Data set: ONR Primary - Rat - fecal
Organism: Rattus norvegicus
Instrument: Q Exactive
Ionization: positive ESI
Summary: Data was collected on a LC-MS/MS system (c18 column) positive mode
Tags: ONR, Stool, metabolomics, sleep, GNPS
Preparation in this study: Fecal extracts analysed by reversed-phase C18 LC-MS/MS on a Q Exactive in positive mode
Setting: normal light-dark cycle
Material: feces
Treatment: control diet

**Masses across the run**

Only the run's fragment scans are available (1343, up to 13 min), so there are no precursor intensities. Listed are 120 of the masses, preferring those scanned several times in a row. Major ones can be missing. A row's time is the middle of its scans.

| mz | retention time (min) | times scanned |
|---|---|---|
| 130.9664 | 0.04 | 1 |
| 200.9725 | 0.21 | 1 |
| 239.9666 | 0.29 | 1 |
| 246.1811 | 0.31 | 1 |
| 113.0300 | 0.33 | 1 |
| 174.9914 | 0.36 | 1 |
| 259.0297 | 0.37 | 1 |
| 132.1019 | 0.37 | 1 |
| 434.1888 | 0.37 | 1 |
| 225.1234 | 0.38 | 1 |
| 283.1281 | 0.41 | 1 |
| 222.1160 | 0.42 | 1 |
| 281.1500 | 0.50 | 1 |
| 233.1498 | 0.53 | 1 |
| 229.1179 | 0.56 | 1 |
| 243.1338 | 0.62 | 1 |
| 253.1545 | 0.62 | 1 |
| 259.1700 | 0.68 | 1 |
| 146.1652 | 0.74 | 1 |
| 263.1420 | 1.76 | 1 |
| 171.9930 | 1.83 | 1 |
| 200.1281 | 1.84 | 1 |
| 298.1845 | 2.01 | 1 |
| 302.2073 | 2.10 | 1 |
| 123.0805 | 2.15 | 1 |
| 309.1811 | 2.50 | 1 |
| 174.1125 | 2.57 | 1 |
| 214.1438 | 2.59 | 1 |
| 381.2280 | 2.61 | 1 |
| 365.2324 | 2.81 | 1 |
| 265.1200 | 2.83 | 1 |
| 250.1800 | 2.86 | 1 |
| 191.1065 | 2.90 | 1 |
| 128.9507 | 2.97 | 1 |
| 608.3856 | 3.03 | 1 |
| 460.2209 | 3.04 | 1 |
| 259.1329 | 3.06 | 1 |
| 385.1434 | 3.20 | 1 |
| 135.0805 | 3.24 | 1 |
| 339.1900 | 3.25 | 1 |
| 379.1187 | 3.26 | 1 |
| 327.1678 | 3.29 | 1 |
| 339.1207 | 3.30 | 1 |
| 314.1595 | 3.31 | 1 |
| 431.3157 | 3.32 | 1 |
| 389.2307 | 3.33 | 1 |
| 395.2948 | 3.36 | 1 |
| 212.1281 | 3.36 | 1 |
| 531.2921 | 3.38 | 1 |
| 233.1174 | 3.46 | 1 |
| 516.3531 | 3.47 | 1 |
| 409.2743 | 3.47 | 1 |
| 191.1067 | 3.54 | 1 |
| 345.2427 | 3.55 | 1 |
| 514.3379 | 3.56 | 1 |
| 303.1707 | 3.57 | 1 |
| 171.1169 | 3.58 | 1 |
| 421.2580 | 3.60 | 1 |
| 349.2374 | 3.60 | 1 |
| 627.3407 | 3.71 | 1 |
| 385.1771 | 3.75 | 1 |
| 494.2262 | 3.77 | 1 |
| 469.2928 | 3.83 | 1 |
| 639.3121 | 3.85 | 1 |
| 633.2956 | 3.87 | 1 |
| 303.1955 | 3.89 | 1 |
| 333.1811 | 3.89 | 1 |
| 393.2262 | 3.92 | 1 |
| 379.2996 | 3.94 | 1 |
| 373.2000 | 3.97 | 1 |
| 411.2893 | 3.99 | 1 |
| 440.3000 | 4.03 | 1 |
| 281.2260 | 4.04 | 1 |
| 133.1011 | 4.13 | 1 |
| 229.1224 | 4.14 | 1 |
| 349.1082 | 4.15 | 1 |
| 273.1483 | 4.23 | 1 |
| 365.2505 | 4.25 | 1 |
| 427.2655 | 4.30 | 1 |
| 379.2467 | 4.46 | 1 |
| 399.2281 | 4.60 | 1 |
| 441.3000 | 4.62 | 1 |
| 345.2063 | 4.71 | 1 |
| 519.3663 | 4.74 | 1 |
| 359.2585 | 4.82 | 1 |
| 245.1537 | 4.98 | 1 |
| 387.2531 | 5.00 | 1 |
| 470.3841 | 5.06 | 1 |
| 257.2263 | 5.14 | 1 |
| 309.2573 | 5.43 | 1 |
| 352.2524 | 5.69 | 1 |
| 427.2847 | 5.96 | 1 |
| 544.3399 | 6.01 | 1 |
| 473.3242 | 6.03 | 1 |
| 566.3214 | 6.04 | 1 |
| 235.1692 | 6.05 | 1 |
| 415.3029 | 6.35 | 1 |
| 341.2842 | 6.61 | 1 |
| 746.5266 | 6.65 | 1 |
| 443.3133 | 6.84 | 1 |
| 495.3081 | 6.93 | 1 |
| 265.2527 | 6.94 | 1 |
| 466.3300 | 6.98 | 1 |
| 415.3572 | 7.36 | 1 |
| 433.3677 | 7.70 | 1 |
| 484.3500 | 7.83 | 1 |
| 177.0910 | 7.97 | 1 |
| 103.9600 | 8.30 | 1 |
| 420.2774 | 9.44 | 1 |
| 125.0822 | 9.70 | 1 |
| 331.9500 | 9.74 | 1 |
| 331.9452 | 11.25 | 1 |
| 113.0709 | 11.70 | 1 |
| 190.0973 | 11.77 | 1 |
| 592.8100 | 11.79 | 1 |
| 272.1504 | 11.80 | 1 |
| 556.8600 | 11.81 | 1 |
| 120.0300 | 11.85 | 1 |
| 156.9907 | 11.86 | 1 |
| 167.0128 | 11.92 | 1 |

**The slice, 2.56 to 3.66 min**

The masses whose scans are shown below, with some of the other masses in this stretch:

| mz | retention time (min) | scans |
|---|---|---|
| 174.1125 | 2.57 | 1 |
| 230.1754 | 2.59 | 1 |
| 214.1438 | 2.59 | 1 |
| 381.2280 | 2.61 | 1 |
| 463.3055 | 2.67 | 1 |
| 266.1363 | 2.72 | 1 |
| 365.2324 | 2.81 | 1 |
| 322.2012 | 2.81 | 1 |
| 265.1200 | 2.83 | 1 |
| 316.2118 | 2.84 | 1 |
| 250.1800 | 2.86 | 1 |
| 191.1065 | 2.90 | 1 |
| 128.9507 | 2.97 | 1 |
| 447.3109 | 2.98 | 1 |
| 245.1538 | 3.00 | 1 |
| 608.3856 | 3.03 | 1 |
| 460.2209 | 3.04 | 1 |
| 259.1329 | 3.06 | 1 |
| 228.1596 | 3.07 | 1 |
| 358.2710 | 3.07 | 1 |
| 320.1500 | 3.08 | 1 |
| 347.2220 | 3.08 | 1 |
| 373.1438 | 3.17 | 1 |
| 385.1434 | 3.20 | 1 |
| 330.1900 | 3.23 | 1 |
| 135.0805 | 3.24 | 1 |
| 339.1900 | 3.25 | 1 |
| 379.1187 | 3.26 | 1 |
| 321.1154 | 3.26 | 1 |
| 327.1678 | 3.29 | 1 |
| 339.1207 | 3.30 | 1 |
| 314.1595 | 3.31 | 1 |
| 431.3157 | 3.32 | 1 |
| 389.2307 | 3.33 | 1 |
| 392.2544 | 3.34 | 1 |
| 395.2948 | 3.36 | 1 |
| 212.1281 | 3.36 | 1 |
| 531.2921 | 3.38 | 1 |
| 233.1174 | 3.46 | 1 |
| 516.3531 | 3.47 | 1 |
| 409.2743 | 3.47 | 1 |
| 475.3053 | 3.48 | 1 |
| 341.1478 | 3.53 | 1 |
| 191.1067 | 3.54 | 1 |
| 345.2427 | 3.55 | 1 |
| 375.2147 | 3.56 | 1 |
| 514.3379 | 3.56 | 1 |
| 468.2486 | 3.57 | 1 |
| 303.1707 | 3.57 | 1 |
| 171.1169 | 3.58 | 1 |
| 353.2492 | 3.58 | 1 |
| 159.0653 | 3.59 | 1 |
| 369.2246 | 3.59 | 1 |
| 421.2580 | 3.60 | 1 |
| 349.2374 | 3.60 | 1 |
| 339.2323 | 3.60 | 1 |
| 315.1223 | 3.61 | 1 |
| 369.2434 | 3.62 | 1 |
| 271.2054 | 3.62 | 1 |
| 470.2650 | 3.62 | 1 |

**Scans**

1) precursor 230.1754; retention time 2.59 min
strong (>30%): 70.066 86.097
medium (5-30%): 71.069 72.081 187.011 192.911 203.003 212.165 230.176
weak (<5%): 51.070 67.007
Likely formula C12H23NO3 ([M+H]+, ion C12H24NO3+). Estimated probability 0.80.
Peak formulas, by exact mass:
  230.176 C12H24NO3+ (precursor)
  212.165 C12H22NO2+ (loss of H2O)
  86.097 C5H12N+
  72.081 C4H10N+
  70.066 C4H8N+

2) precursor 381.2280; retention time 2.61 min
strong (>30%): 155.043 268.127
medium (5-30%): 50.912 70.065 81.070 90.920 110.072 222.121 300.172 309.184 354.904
Low-mass fragments fit 110.072 C5H8N3+, 81.070 C6H9+, 70.065 C4H8N+.

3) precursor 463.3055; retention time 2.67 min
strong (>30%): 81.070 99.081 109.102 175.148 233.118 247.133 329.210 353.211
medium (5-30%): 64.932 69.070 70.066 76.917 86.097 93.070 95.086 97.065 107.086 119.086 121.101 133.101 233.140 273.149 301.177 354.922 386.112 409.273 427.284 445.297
Mass differences fit 3 H2O to 409.273. Low-mass fragments fit 133.101 C10H13+, 121.101 C9H13+, 119.086 C9H11+, 109.102 C8H13+, 107.086 C8H11+, 99.081 C6H11O+, 97.065 C6H9O+, 95.086 C7H11+, 93.070 C7H9+, 86.097 C5H12N+, 81.070 C6H9+, 70.066 C4H8N+, 69.070 C5H9+.

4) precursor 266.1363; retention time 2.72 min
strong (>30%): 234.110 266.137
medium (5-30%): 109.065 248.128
Ion formula C12H21NNaO4+; adduct and structure open. Estimated probability 0.90.
Peak formulas, by exact mass:
  266.137 C12H21NNaO4+ (precursor)
  234.110 C11H17NNaO3+ (loss of CH4O)
  109.065 C7H9O+

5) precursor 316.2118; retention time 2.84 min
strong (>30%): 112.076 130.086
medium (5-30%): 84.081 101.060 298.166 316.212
Likely formula C16H29NO5 ([M+H]+, ion C16H30NO5+). Estimated probability 0.72.
Peak formulas, by exact mass:
  316.212 C16H30NO5+ (precursor)
  130.086 C6H12NO2+
  112.076 C6H10NO+
  101.060 C5H9O2+
  84.081 C5H10N+

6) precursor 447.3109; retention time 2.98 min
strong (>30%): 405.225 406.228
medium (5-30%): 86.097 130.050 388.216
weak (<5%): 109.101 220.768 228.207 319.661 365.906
Low-mass fragments fit 130.050 C5H8NO3+, 86.097 C5H12N+. Possible markers: 86.097 (leucine or isoleucine immonium).

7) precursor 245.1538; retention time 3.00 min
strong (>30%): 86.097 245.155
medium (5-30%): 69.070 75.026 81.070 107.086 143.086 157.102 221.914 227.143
Mass differences fit H2O to 227.143. Low-mass fragments fit 157.102 C12H13+, 143.086 C11H11+, 107.086 C8H11+, 86.097 C5H12N+, 81.070 C6H9+, 69.070 C5H9+. Possible markers: 86.097 (leucine or isoleucine immonium).

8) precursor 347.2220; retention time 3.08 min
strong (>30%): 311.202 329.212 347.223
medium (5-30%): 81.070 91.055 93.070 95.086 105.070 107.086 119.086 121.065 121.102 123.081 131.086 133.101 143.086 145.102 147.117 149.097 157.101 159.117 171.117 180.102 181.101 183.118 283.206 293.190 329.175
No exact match. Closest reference: Gitoxigenin, CC12CCC(O)CC1CCC1C2CCC2(C)C(C3=CC(=O)OC3)C(O)CC12O ([M+H-H2O]+ 373.2373), shifted by -26.0157 (-C2H2). 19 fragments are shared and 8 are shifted. That gives C21H31O4+. The formula is firmer than the structure.
Peak formulas, by exact mass:
  347.223 C21H31O4+ (precursor)
  329.212 C21H29O3+ (loss of H2O)
  311.202 C21H27O2+ (loss of 2 H2O)
  293.190 C21H25O+ (loss of 3 H2O)
  283.206 C20H27O+ (loss of CH2O2 + H2O)
  183.118 C14H15+
  181.101 C14H13+
  171.117 C13H15+
  159.117 C12H15+
  157.101 C12H13+
  147.117 C11H15+
  145.102 C11H13+
  143.086 C11H11+
  133.101 C10H13+
  131.086 C10H11+
  123.081 C8H11O+
  121.102 C9H13+
  121.065 C8H9O+
  119.086 C9H11+
  107.086 C8H11+
  105.070 C8H9+
  95.086 C7H11+
  93.070 C7H9+
  91.055 C7H7+
  81.070 C6H9+

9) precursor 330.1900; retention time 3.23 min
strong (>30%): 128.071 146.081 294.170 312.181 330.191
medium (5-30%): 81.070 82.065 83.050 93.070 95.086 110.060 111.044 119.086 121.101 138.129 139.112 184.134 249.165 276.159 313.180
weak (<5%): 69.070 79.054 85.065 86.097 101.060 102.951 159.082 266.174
Level 4: C16H27NO6 | [M+H]+.
Peak formulas, by exact mass:
  330.191 C16H28NO6+ (precursor)
  312.181 C16H26NO5+ (loss of H2O)
  294.170 C16H24NO4+ (loss of 2 H2O)
  276.159 C16H22NO3+ (loss of 3 H2O)
  266.174 C15H24NO3+ (loss of CH2O2 + H2O)
  184.134 C10H18NO2+
  159.082 C11H11O+
  146.081 C6H12NO3+
  139.112 C9H15O+
  138.129 C9H16N+
  128.071 C6H10NO2+
  121.101 C9H13+
  119.086 C9H11+
  111.044 C6H7O2+
  110.060 C6H8NO+
  101.060 C5H9O2+
  95.086 C7H11+
  93.070 C7H9+
  86.097 C5H12N+
  85.065 C5H9O+
  83.050 C5H7O+
  82.065 C5H8N+
  81.070 C6H9+
  79.054 C6H7+
  69.070 C5H9+

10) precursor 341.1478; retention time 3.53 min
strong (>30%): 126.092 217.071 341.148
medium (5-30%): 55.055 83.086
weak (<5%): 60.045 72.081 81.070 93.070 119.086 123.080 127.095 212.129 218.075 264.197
Ion formula probably C17H22N2NaO4+. This scan alone may not settle the call. Estimated probability 0.74.
Peak formulas, by exact mass:
  341.148 C17H22N2NaO4+ (precursor)
  217.071 C10H12NNaO3+•
  212.129 C11H18NO3+
  126.092 C7H12NO+
  123.080 C8H11O+
  119.086 C9H11+
  93.070 C7H9+
  83.086 C6H11+
  81.070 C6H9+
  72.081 C4H10N+
  60.045 C2H6NO+
  55.055 C4H7+

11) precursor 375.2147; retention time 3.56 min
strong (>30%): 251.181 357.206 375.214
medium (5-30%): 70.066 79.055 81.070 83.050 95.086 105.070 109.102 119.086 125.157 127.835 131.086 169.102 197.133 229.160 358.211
Likely formula C20H32O5 ([M+Na]+, ion C20H32NaO5+).

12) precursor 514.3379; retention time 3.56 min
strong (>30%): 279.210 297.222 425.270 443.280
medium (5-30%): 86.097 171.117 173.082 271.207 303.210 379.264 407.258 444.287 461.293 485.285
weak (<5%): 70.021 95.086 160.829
Likely formula C27H44O8 ([M+NH4]+, ion C27H48NO8+). Estimated probability 0.77.
Peak formulas, by exact mass:
  443.280 C27H39O5+
  425.270 C27H37O4+
  379.264 C26H35O2+
  279.210 C21H27+
  271.207 C19H27O+
  173.082 C8H13O4+
  171.117 C13H15+
  95.086 C7H11+

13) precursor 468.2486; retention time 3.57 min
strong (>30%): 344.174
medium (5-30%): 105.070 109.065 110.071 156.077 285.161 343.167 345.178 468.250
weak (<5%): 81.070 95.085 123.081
Ion formula probably C26H34N3O5+. May be an in-source fragment. Estimated probability 0.73.
Peak formulas, by exact mass:
  468.250 C26H34N3O5+ (precursor)
  344.174 C19H24N2O4+•
  343.167 C19H23N2O4+
  285.161 C17H21N2O2+
  156.077 C6H10N3O2+
  123.081 C8H11O+
  110.071 C5H8N3+
  109.065 C7H9O+
  105.070 C8H9+
  95.085 C7H11+
  81.070 C6H9+

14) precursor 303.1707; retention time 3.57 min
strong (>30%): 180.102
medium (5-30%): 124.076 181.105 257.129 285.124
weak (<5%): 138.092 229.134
Ion formula probably C17H23N2O3+. Estimated probability 0.75.
Peak formulas, by exact mass:
  257.129 C15H17N2O2+ (loss of C2H6O)
  229.134 C14H17N2O+ (loss of C3H6O2)
  180.102 C10H14NO2+
  138.092 C8H12NO+
  124.076 C7H10NO+

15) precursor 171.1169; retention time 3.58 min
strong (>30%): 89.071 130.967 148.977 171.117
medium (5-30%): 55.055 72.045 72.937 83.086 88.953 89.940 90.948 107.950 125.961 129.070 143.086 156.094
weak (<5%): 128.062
Ion formula C13H15+; adduct and structure open. May be an in-source fragment. Much of the strong signal is not assigned to this ion.

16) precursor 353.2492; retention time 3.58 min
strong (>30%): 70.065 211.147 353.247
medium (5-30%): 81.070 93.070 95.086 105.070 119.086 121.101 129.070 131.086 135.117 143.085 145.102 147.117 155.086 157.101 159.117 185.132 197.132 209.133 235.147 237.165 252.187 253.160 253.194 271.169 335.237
Low-mass fragments fit 159.117 C12H15+, 157.101 C12H13+, 155.086 C12H11+, 147.117 C11H15+, 145.102 C11H13+, 143.085 C11H11+, 135.117 C10H15+, 129.070 C10H9+, 121.101 C9H13+, 119.086 C9H11+, 105.070 C8H9+, 95.086 C7H11+, 93.070 C7H9+, 81.070 C6H9+, 70.065 C4H8N+. Possible markers: 70.065 (proline immonium).

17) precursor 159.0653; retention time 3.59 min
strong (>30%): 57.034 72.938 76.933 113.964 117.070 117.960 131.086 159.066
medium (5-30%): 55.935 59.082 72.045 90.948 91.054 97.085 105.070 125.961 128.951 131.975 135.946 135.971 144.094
Ion formula probably C7H11O4+. This scan alone may not settle the call.

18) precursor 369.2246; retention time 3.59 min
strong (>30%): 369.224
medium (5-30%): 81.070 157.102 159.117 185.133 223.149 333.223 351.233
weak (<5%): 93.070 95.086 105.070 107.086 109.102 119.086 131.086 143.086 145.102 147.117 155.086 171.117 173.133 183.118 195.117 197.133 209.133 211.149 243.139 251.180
Ion formula probably C18H34NaO6+. This spectrum alone may not be enough to confirm it. Estimated probability 0.55.
Ranked candidates for C18H34O6 [M+Na]+:
  Phloionic acid, O=C(O)CCCCCCCC(O)C(O)CCCCCCCC(=O)O 13%
  none of these 87%
Peak formulas, by exact mass:
  369.224 C18H34NaO6+ (precursor)
  211.149 C16H19+
  197.133 C15H17+
  195.117 C15H15+
  185.133 C14H17+
  183.118 C14H15+
  173.133 C13H17+
  171.117 C13H15+
  159.117 C12H15+
  157.102 C12H13+
  155.086 C12H11+
  147.117 C11H15+
  145.102 C11H13+
  143.086 C11H11+
  131.086 C10H11+
  119.086 C9H11+
  109.102 C8H13+
  107.086 C8H11+
  105.070 C8H9+
  95.086 C7H11+
  93.070 C7H9+
  81.070 C6H9+

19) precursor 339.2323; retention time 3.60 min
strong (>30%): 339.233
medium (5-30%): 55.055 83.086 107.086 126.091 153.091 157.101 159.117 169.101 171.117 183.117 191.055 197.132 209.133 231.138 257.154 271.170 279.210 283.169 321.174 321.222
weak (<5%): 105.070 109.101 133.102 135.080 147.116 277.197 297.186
Ion formula probably C23H31O2+. This scan alone may not settle the call. Estimated probability 0.73.
Peak formulas, by exact mass:
  339.233 C23H31O2+ (precursor)
  321.222 C23H29O+ (loss of H2O)
  297.186 C20H25O2+ (loss of C3H6)
  283.169 C19H23O2+ (loss of C4H8)
  279.210 C21H27+ (loss of C2H4O2)
  271.170 C18H23O2+ (loss of C5H8)
  257.154 C17H21O2+ (loss of C6H10)
  231.138 C15H19O2+
  209.133 C16H17+
  197.132 C15H17+
  183.117 C14H15+
  171.117 C13H15+
  169.101 C13H13+
  159.117 C12H15+
  157.101 C12H13+
  153.091 C9H13O2+
  147.116 C11H15+
  135.080 C9H11O+
  133.102 C10H13+
  109.101 C8H13+
  107.086 C8H11+
  105.070 C8H9+
  83.086 C6H11+
  55.055 C4H7+

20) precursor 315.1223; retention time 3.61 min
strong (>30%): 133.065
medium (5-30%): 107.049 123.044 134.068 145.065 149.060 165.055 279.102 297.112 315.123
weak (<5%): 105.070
Likely formula C18H18O5 ([M+H]+, ion C18H19O5+). Estimated probability 0.98.
Ranked candidates for C18H18O5 [M+H]+:
  5-Hydroxyenterolactone, O=C1OCC(Cc2cccc(O)c2)C1Cc1cc(O)cc(O)c1 26%
  4'-Hydroxyenterolactone, O=C1OCC(Cc2ccc(O)c(O)c2)C1Cc1cccc(O)c1 10%
  4-Hydroxyenterolactone, O=C1OCC(Cc2cccc(O)c2)C1Cc1ccc(O)c(O)c1 8%
  6'-Hydroxyenterolactone, O=C1OCC(Cc2cc(O)ccc2O)C1Cc1cccc(O)c1 4%
  6-Hydroxyenterolactone, O=C1OCC(Cc2cccc(O)c2)C1Cc1cc(O)ccc1O 4%
  none of these 48%
Peak formulas, by exact mass:
  315.123 C18H19O5+ (precursor)
  297.112 C18H17O4+ (loss of H2O)
  279.102 C18H15O3+ (loss of 2 H2O)
  165.055 C9H9O3+
  149.060 C9H9O2+
  145.065 C10H9O+
  133.065 C9H9O+
  123.044 C7H7O2+
  107.049 C7H7O+
  105.070 C8H9+

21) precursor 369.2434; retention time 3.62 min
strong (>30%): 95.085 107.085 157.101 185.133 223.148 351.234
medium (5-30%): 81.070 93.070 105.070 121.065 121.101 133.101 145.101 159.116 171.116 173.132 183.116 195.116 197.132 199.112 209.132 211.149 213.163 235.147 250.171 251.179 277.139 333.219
Ion formula C24H33O3+; adduct and structure open. Estimated probability 1.00. Class: Steroids and steroid derivatives.
Peak formulas, by exact mass:
  223.148 C17H19+
  213.163 C16H21+
  211.149 C16H19+
  199.112 C14H15O+
  197.132 C15H17+
  195.116 C15H15+
  185.133 C14H17+
  173.132 C13H17+
  159.116 C12H15+
  157.101 C12H13+
  145.101 C11H13+
  133.101 C10H13+
  121.101 C9H13+
  121.065 C8H9O+
  107.085 C8H11+
  105.070 C8H9+
  95.085 C7H11+
  93.070 C7H9+
  81.070 C6H9+

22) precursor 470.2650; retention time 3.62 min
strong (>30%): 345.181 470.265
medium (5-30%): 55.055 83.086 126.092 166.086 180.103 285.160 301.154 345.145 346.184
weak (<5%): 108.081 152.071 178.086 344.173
Ion formula probably C26H36N3O5+. May be an in-source fragment. Estimated probability 0.88.
Peak formulas, by exact mass:
  470.265 C26H36N3O5+ (precursor)
  345.181 C19H25N2O4+
  345.145 C18H21N2O5+
  285.160 C17H21N2O2+
  180.103 C10H14NO2+
  178.086 C10H12NO2+
  166.086 C9H12NO2+
  152.071 C8H10NO2+
  126.092 C7H12NO+
  108.081 C7H10N+
  83.086 C6H11+
  55.055 C4H7+

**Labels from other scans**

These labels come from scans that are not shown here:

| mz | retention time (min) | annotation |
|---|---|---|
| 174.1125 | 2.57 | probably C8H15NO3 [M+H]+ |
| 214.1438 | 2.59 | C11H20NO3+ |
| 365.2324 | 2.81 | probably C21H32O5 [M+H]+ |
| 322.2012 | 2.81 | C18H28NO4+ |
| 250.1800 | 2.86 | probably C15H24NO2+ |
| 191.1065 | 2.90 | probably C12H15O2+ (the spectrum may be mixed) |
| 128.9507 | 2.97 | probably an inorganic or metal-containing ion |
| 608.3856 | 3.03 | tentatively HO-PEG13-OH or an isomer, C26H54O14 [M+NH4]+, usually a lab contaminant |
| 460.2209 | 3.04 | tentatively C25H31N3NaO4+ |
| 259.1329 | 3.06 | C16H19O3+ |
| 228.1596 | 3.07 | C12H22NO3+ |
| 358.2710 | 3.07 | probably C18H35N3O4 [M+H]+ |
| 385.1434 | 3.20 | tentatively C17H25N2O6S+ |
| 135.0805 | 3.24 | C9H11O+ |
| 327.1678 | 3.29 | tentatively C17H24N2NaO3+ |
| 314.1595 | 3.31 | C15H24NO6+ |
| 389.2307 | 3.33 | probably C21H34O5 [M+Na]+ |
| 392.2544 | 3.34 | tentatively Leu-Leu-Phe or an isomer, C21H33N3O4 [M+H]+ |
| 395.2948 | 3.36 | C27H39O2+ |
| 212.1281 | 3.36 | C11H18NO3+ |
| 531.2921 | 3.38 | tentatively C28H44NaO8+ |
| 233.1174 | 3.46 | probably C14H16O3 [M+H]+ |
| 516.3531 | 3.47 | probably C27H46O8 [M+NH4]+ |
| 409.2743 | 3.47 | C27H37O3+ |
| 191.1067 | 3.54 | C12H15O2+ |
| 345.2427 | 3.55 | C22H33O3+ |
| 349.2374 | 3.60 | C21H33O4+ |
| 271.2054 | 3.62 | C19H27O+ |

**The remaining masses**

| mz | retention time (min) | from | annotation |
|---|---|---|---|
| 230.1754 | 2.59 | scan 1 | probably C12H23NO3 [M+H]+ |
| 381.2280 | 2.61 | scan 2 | unlabelled |
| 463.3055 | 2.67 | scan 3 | unlabelled |
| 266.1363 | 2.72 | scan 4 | C12H21NNaO4+ |
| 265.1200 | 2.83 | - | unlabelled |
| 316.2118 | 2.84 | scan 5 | probably C16H29NO5 [M+H]+ |
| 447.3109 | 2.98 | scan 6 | unlabelled |
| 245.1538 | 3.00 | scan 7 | unlabelled |
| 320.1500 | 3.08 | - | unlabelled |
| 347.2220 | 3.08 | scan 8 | C21H31O4+ |
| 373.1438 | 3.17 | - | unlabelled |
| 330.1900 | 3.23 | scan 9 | probably C16H27NO6 [M+H]+ |
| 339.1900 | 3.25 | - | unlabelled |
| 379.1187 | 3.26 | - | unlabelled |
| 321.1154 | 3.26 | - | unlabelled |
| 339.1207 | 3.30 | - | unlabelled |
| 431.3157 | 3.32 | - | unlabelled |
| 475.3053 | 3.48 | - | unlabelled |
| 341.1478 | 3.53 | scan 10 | tentatively C17H22N2NaO4+ |
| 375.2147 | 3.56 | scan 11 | probably C20H32O5 [M+Na]+ |
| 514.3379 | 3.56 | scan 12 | probably C27H44O8 [M+NH4]+ |
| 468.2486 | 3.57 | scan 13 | tentatively C26H34N3O5+ |
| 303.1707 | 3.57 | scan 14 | tentatively C17H23N2O3+ |
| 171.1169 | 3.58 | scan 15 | probably C13H15+ (the spectrum may be mixed) |
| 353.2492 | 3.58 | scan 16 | unlabelled |
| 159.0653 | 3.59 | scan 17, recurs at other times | tentatively C7H11O4+ (perhaps background, or a peak's tail) |
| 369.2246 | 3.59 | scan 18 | tentatively C18H34NaO6+ |
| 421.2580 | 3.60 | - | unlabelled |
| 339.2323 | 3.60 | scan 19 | tentatively C23H31O2+ |
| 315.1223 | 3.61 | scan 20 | probably C18H18O5 [M+H]+ |
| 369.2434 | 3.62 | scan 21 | C24H33O3+ |
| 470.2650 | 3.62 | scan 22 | tentatively C26H36N3O5+ |